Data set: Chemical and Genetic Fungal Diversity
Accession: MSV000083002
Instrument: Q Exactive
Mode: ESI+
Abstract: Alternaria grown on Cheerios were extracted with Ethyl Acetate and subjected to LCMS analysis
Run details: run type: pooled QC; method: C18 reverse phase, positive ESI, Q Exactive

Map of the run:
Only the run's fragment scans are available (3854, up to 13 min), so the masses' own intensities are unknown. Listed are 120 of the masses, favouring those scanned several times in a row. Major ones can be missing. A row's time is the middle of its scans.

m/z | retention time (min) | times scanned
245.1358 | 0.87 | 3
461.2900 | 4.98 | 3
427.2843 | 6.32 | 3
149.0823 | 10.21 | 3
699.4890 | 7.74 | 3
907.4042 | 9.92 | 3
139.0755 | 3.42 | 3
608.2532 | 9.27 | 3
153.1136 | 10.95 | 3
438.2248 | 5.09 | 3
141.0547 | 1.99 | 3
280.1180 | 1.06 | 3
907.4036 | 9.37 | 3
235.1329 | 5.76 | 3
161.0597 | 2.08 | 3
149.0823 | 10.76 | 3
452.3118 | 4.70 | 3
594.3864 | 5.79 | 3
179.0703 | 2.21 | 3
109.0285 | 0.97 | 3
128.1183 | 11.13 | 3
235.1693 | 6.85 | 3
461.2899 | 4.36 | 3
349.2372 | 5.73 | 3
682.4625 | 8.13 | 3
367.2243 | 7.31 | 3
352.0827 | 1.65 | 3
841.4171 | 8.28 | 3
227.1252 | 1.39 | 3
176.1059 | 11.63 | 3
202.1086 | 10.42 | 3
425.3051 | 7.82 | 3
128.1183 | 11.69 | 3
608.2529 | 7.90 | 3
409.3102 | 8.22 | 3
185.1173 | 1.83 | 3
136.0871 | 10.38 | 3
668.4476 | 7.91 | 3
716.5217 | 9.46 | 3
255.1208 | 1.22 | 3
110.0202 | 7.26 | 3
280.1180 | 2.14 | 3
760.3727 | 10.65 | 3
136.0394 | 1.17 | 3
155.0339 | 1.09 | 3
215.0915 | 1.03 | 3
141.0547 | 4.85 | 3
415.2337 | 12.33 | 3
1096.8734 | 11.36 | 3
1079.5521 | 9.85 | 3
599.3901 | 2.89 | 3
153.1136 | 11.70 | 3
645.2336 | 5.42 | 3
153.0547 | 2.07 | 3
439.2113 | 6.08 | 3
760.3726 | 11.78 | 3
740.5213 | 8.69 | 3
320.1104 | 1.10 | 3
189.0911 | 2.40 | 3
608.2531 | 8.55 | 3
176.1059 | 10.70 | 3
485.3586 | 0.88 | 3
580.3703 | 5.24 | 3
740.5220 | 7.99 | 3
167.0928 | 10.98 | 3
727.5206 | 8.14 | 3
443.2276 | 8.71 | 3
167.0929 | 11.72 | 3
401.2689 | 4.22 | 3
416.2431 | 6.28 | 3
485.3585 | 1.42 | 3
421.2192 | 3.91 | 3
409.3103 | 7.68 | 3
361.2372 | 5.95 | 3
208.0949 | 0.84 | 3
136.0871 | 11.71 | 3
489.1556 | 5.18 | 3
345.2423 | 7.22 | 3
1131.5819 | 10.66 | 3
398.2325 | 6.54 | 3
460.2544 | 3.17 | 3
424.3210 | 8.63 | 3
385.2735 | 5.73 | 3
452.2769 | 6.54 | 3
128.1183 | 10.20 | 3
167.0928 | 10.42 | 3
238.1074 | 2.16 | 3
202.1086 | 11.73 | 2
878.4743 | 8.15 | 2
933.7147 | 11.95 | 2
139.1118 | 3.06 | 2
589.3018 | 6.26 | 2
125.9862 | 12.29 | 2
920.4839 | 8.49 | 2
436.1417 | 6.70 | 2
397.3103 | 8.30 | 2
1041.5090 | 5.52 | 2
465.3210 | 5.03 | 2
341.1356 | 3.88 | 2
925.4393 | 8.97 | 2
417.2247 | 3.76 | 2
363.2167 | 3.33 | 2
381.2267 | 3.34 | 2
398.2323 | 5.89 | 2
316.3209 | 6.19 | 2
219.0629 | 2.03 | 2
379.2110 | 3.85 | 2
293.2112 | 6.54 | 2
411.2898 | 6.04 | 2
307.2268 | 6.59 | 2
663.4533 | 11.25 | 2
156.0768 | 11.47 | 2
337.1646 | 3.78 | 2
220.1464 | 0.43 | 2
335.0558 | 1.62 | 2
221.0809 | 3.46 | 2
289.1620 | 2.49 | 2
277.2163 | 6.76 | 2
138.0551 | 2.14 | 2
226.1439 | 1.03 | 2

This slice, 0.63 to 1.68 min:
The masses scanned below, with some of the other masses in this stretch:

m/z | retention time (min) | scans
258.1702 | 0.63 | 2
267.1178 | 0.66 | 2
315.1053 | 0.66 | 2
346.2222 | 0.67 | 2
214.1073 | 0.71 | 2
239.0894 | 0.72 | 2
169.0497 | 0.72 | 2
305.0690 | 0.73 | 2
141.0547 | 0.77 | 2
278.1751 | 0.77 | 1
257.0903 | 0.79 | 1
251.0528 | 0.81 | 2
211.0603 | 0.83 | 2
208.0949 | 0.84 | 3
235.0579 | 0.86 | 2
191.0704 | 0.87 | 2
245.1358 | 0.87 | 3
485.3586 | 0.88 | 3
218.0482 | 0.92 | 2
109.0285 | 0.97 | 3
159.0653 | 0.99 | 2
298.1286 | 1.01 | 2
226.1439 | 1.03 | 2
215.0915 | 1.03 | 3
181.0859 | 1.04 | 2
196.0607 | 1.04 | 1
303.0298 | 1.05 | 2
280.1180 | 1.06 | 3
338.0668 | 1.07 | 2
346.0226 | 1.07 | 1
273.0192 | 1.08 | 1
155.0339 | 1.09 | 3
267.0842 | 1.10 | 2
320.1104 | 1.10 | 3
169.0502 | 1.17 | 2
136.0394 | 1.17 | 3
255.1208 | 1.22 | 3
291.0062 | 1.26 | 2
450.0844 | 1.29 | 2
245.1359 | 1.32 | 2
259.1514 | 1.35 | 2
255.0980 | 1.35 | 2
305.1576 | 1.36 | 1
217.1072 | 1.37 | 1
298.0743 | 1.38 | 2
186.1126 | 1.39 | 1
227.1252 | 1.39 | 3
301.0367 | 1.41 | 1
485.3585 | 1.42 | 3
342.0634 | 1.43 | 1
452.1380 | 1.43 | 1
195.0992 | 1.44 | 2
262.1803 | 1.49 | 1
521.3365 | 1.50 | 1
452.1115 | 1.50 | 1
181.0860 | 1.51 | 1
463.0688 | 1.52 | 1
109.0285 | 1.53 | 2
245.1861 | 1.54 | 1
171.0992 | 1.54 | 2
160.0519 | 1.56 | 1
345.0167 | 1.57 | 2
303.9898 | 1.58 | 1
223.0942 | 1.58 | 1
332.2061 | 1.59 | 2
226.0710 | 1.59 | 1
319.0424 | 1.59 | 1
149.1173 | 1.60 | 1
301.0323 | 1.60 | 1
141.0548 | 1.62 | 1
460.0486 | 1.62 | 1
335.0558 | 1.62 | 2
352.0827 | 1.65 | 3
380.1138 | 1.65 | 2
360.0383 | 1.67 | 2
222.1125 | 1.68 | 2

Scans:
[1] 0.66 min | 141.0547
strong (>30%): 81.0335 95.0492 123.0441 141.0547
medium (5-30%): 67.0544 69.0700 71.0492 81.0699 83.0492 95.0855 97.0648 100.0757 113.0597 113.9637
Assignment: Likely formula C7H8O3 ([M+H]+, ion C7H9O3+). Estimated probability 0.72.
Annotated peaks: m/z 67.0544 C5H7+; m/z 69.0700 C5H9+; m/z 71.0492 C4H7O+; m/z 81.0335 C5H5O+; m/z 83.0492 C5H7O+; m/z 95.0492 C6H7O+; m/z 97.0648 C6H9O+; m/z 113.0597 C6H9O2+; m/z 123.0441 C7H7O2+; m/z 141.0547 precursor

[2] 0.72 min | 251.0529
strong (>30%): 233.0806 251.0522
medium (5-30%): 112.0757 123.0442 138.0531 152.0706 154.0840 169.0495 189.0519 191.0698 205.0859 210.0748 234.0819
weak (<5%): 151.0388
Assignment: Likely formula C10H12O6 ([M+Na]+, ion C10H12NaO6+).

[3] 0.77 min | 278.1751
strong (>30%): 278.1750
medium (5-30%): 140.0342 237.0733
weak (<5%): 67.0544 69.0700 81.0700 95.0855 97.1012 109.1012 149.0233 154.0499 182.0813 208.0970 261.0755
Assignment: Likely formula C16H23NO3 ([M+H]+, ion C16H24NO3+). Estimated probability 0.87.
Annotated peaks: m/z 67.0544 C5H7+; m/z 69.0700 C5H9+; m/z 81.0700 C6H9+; m/z 95.0855 C7H11+; m/z 97.1012 C7H13+; m/z 109.1012 C8H13+; m/z 140.0342 C6H6NO3+; m/z 149.0233 C8H5O3+; m/z 154.0499 C7H8NO3+; m/z 182.0813 C9H12NO3+; m/z 208.0970 C11H14NO3+; m/z 278.1750 precursor
Chance of each structure for C16H23NO3 [M+H]+: Cordypyridone B, C=CC1(C)CC(C)CC(C)C1c1c(O)ccn(O)c1=O (0.33); CC1CC(C)C2c3c(ccn(O)c3=O)OC(C)C2(C)C1 (0.16); C=CCC1CC(C)CC(C)C1c1c(O)ccn(O)c1=O (0.12); Hypocrellutin A, CC1CC(C)C2c3c(ccn(O)c3=O)OC(C)(C1)C2C (0.10); other (0.29)

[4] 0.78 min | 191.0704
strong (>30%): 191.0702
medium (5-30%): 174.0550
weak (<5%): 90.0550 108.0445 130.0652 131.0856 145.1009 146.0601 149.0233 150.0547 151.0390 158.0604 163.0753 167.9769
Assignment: Reads as calcium adduct ion (CaC5H15N2O3+). Estimated probability 0.60.

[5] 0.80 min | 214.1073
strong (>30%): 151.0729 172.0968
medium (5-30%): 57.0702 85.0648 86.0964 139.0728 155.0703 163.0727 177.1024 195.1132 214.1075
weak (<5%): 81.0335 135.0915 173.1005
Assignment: Likely formula C10H15NO4 ([M+H]+, ion C10H16NO4+). Estimated probability 0.84.
Annotated peaks: m/z 57.0702 C4H9+; m/z 85.0648 C5H9O+; m/z 86.0964 C5H12N+; m/z 155.0703 C8H11O3+; m/z 172.0968 C8H14NO3+; m/z 214.1075 precursor

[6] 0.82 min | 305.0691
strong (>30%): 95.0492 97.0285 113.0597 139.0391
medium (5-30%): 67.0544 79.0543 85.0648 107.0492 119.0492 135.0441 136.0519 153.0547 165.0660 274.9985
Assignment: Likely formula C12H16O7S ([M+H]+, ion C12H17O7S+). Another ion of the same compound would help confirm this. Estimated probability 0.78.
Annotated peaks: m/z 67.0544 C5H7+; m/z 79.0543 C6H7+; m/z 85.0648 C5H9O+; m/z 95.0492 C6H7O+; m/z 97.0285 C5H5O2+; m/z 107.0492 C7H7O+; m/z 113.0597 C6H9O2+; m/z 119.0492 C8H7O+; m/z 135.0441 C8H7O2+; m/z 136.0519 C8H8O2+•; m/z 139.0391 C7H7O3+; m/z 153.0547 C8H9O3+

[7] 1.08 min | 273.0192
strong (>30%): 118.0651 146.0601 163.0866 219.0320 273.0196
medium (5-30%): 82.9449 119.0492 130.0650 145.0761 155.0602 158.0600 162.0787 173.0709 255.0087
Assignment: Ion formula C11H11Cl2N2O2+; adduct and structure open. Estimated probability 0.95.
Annotated peaks: m/z 82.9449 CHCl2+; m/z 118.0651 C8H8N+; m/z 119.0492 C8H7O+; m/z 130.0650 C9H8N+; m/z 145.0761 C9H9N2+; m/z 146.0601 C9H8NO+; m/z 155.0602 C10H7N2+; m/z 158.0600 C10H8NO+; m/z 162.0787 C9H10N2O+•; m/z 163.0866 C9H11N2O+; m/z 173.0709 C10H9N2O+; m/z 219.0320 C11H8ClN2O+; m/z 255.0087 C11H9Cl2N2O+; m/z 273.0196 precursor

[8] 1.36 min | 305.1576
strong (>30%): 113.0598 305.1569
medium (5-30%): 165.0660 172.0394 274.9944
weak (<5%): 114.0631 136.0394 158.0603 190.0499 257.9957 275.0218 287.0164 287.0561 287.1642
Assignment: Best ion formula, uncertain: C12H26NaO7+. Another ion of the same compound would help confirm this. Estimated probability 0.60.
Annotated peaks: m/z 113.0598 C6H9O2+; m/z 305.1569 precursor

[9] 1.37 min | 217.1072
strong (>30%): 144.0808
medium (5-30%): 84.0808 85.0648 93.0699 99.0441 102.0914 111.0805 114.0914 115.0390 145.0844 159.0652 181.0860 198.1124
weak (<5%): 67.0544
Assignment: Likely formula C10H16O5 ([M+H]+, ion C10H17O5+). Much of the strong signal is not assigned to this ion.

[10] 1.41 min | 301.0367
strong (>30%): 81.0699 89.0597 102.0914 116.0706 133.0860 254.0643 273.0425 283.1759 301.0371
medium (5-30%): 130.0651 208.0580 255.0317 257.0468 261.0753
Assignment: Neutral losses: CO to 273.0425, CO2 to 257.0468, CH2O2 to 255.0317. By mass alone: 130.0651 C9H8N+, 89.0597 C4H9O2+, 81.0699 C6H9+. Commonly read as 130.0651 (indole methylene), 89.0597 (polyethylene glycol unit), though other structures fit. Formula: undetermined. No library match.

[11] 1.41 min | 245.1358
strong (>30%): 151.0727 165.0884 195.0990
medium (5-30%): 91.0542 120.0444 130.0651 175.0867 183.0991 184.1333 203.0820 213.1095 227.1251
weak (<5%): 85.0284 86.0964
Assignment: Best ion formula, uncertain: C8H17N6O3+. Estimated probability 0.56.
Annotated peaks: m/z 85.0284 C4H5O2+; m/z 86.0964 C5H12N+; m/z 165.0884 C6H9N6+; m/z 183.0991 C6H11N6O+; m/z 195.0990 C7H11N6O+; m/z 213.1095 C7H13N6O2+; m/z 227.1251 C8H15N6O2+

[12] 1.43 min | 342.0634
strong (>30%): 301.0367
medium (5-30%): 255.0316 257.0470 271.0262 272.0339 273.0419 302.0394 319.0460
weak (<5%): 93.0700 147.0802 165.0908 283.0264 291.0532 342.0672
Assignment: Reads as iron adduct ion (FeC13H20NO6+). Estimated probability 0.64.

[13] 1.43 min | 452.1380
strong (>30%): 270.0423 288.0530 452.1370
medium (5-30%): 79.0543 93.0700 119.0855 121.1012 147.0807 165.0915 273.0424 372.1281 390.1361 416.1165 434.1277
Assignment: Neutral losses: H2O to 434.1277, 2 H2O to 416.1165. Ranked ion formulas (unconfirmed): C21H26NO8S+ 0.79. The first would be C21H25NO8S as [M+H]+. Assuming C21H26NO8S+: assigned ions: 434.1277 C21H24NO7S+, 416.1165 C21H22NO6S+, 390.1361 C20H24NO5S+, 288.0530 C11H14NO6S+, 273.0424 C11H13O6S+, 270.0423 C11H12NO5S+, 165.0915 C10H13O2+, 147.0807 C10H11O+, 121.1012 C9H13+, 119.0855 C9H11+, 93.0700 C7H9+, 79.0543 C6H7+. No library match.

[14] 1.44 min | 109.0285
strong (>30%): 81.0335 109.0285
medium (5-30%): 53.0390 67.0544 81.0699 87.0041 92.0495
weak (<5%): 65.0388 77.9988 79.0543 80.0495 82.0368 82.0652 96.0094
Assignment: [M+H-H2O]+ of C6H6O3; best candidate, uncertain: 5-Hydroxymethyl-2-furancarboxaldehyde, O=Cc1ccc(CO)o1. Estimated probability 0.55.
Annotated peaks: m/z 53.0390 C4H5+; m/z 81.0335 C5H5O+; m/z 109.0285 precursor
Chance of each structure: 5-Hydroxymethyl-2-furancarboxaldehyde, O=Cc1ccc(CO)o1 as [M+H-H2O]+ (0.55); 1,4-benzoquinone, O=C1C=CC(=O)C=C1 as [M+H]+ (0.04); other (0.41)

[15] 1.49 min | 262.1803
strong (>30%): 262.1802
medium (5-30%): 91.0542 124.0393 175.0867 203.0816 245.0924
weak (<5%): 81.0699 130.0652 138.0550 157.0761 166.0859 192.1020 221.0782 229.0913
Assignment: Ion formula C16H24NO2+; adduct and structure open. A better scan would help confirm this.

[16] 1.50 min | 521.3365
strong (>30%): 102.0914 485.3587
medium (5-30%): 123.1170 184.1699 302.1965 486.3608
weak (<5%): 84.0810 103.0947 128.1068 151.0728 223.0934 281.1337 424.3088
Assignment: Neutral losses: HCl to 485.3587. By mass alone: 123.1170 C9H15+, 102.0914 C5H12NO+. Formula: undetermined. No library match.

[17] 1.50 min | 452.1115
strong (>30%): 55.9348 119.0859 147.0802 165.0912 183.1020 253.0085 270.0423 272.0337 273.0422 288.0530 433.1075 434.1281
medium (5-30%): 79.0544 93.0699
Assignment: By mass alone: 165.0912 C10H13O2+, 119.0859 C9H11+, 93.0699 C7H9+, 79.0544 C6H7+. Formula: undetermined. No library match.

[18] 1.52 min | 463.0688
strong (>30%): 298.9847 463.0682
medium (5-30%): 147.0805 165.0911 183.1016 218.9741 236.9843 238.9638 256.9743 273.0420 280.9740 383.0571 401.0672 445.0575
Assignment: Neutral losses: H2O to 445.0575. By mass alone: 165.0911 C10H13O2+. Formula: undetermined. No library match.

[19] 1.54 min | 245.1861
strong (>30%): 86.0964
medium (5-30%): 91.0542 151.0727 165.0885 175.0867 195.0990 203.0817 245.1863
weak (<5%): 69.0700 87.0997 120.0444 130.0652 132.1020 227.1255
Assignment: Likely formula C12H24N2O3 ([M+H]+, ion C12H25N2O3+). Estimated probability 0.99.
Annotated peaks: m/z 69.0700 C5H9+; m/z 86.0964 C5H12N+; m/z 91.0542 C7H7+; m/z 130.0652 C9H8N+; m/z 245.1863 precursor
Chance of each structure for C12H24N2O3 [M+H]+: Isoleucylisoleucine, CCC(C)C(N)C(=O)NC(C(=O)O)C(C)CC (0.09); H-Leu-Ile-OH, CCC(C)C(NC(=O)C(N)CC(C)C)C(=O)O (0.08); Leucylleucine, CC(C)CC(N)C(=O)NC(CC(C)C)C(=O)O (0.07); H-Ile-Leu-OH, CCC(C)C(N)C(=O)NC(CC(C)C)C(=O)O (0.05); other (0.71)

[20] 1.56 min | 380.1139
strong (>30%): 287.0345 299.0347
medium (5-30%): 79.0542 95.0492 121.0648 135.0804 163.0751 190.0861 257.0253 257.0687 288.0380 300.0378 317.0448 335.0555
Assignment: Neutral losses: C2H7N to 335.0555. By mass alone: 135.0804 C9H11O+, 121.0648 C8H9O+, 95.0492 C6H7O+, 79.0542 C6H7+. Formula: undetermined. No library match.

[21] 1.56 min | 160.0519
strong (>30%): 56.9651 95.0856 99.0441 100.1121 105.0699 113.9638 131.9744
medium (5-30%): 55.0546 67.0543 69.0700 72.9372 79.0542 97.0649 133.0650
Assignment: By mass alone: 97.0649 C6H9O+, 95.0856 C7H11+, 79.0542 C6H7+, 69.0700 C5H9+, 67.0543 C5H7+, 55.0546 C4H7+. Formula: undetermined. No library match.

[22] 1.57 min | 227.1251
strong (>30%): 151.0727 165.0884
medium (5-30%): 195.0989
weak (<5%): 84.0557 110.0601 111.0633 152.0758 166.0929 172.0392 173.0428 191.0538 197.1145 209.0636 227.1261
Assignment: Best ion formula, uncertain: C8H15N6O2+. Another ion of the same compound would help confirm this. Estimated probability 0.61.
Annotated peaks: m/z 165.0884 C6H9N6+; m/z 195.0989 C7H11N6O+; m/z 197.1145 C7H13N6O+; m/z 227.1261 precursor

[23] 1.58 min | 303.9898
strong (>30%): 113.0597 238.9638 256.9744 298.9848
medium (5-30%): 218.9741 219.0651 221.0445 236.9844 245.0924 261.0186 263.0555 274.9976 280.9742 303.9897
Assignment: Best ion formula, uncertain: C13H9Cl2NNaO2+. Another ion of the same compound would help confirm this.

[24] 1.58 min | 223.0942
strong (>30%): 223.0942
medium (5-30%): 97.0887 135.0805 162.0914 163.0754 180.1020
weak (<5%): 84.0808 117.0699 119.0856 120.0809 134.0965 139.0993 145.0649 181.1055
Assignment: By mass alone: 120.0809 C8H10N+, 84.0808 C5H10N+. Formula: undetermined. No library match.

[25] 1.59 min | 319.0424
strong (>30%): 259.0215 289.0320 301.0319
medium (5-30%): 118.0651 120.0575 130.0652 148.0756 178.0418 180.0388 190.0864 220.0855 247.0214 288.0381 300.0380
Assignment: Likely metal adduct ion. Estimated probability 0.62.

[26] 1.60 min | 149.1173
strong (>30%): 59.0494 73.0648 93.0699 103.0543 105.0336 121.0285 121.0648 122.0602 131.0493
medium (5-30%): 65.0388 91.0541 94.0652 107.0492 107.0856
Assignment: Likely formula C7H16O3 ([M+H]+, ion C7H17O3+).

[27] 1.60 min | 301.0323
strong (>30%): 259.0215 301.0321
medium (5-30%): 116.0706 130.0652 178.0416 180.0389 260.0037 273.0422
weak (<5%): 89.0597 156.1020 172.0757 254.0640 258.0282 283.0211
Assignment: Likely formula C13H10O7 ([M+Na]+, ion C13H10NaO7+).

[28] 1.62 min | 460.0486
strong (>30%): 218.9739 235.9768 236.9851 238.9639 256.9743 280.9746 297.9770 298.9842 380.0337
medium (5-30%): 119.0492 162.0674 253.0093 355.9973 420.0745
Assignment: Likely metal adduct ion. Estimated probability 0.61.

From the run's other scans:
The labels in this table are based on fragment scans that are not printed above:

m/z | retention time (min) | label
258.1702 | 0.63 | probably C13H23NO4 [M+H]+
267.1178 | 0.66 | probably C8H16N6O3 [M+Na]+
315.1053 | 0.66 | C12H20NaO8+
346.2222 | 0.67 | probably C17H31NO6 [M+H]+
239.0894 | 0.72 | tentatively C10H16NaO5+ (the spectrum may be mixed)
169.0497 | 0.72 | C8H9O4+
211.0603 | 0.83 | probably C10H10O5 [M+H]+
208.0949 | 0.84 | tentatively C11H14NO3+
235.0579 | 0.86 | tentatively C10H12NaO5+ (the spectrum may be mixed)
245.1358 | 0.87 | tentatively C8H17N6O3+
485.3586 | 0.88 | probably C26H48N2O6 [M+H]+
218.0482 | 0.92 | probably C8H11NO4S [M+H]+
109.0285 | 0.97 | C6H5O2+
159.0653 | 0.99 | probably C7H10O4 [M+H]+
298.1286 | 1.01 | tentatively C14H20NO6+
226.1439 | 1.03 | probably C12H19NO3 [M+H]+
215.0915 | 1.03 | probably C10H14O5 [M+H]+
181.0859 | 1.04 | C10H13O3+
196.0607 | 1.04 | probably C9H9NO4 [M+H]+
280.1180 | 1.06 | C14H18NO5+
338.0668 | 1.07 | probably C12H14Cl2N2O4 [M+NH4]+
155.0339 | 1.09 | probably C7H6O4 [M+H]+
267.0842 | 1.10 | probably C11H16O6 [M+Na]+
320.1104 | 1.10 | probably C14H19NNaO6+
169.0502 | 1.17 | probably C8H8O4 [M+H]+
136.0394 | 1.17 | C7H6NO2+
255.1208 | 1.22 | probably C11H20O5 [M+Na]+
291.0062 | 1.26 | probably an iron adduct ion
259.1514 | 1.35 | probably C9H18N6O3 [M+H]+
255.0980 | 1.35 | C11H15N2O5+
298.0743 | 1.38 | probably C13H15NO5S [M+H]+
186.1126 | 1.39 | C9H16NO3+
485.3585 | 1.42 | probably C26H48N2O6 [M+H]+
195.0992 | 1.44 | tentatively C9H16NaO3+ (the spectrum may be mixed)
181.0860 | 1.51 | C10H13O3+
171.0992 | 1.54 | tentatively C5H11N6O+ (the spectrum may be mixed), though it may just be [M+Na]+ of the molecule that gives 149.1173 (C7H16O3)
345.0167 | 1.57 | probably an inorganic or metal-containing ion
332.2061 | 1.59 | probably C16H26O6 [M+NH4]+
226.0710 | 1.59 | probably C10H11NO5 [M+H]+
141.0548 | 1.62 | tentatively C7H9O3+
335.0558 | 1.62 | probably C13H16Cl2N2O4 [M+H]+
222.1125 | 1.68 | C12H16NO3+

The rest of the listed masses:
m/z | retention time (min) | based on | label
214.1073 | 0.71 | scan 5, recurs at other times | probably C10H15NO4 [M+H]+ (perhaps background, or a peak's tail)
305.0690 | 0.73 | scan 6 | probably C12H16O7S [M+H]+
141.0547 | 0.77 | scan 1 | probably C7H8O3 [M+H]+
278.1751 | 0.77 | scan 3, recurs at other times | probably C16H23NO3 [M+H]+ (perhaps background, or a peak's tail)
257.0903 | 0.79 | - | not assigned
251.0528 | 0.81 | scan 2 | probably C10H12O6 [M+Na]+
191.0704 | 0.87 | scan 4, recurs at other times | probably a calcium adduct ion (perhaps background, or a peak's tail)
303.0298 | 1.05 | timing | probably [M+H-H2O]+ of the molecule that gives 338.0668 (C12H14Cl2N2O4)
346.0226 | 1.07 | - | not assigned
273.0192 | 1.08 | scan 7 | C11H11Cl2N2O2+
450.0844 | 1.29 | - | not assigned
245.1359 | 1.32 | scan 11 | tentatively C8H17N6O3+
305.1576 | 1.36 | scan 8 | tentatively C12H26NaO7+
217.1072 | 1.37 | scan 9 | probably C10H16O5 [M+H]+ (the spectrum may be mixed)
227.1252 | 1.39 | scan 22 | tentatively C8H15N6O2+
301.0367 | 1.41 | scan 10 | not assigned
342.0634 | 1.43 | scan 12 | probably an iron adduct ion
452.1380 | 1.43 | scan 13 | not assigned
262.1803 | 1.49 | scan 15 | probably C16H24NO2+
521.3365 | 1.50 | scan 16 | not assigned
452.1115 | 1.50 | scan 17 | not assigned
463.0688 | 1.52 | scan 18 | not assigned
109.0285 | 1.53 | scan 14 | tentatively 5-Hydroxymethyl-2-furancarboxaldehyde, C6H6O3 [M+H-H2O]+
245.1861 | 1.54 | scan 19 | probably C12H24N2O3 [M+H]+
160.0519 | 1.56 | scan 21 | not assigned
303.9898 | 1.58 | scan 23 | tentatively C13H9Cl2NNaO2+
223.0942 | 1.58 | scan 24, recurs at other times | not assigned (perhaps background, or a peak's tail)
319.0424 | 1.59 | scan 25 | probably a metal adduct ion
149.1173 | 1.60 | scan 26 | probably C7H16O3 [M+H]+
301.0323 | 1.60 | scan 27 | probably C13H10O7 [M+Na]+
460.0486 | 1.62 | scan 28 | probably a metal adduct ion
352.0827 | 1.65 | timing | probably [M+NH4]+ of the molecule that gives 335.0558 (C13H16Cl2N2O4)
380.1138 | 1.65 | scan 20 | not assigned
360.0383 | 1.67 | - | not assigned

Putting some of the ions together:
- At 1.07 min, 2 masses probably come from one molecule, C12H14Cl2N2O4: 338.0668 [M+NH4]+ and 303.0298 [M+H-H2O]+.
- At 1.62 min, 2 masses probably come from one molecule, C13H16Cl2N2O4: 335.0558 [M+H]+ and 352.0827 [M+NH4]+.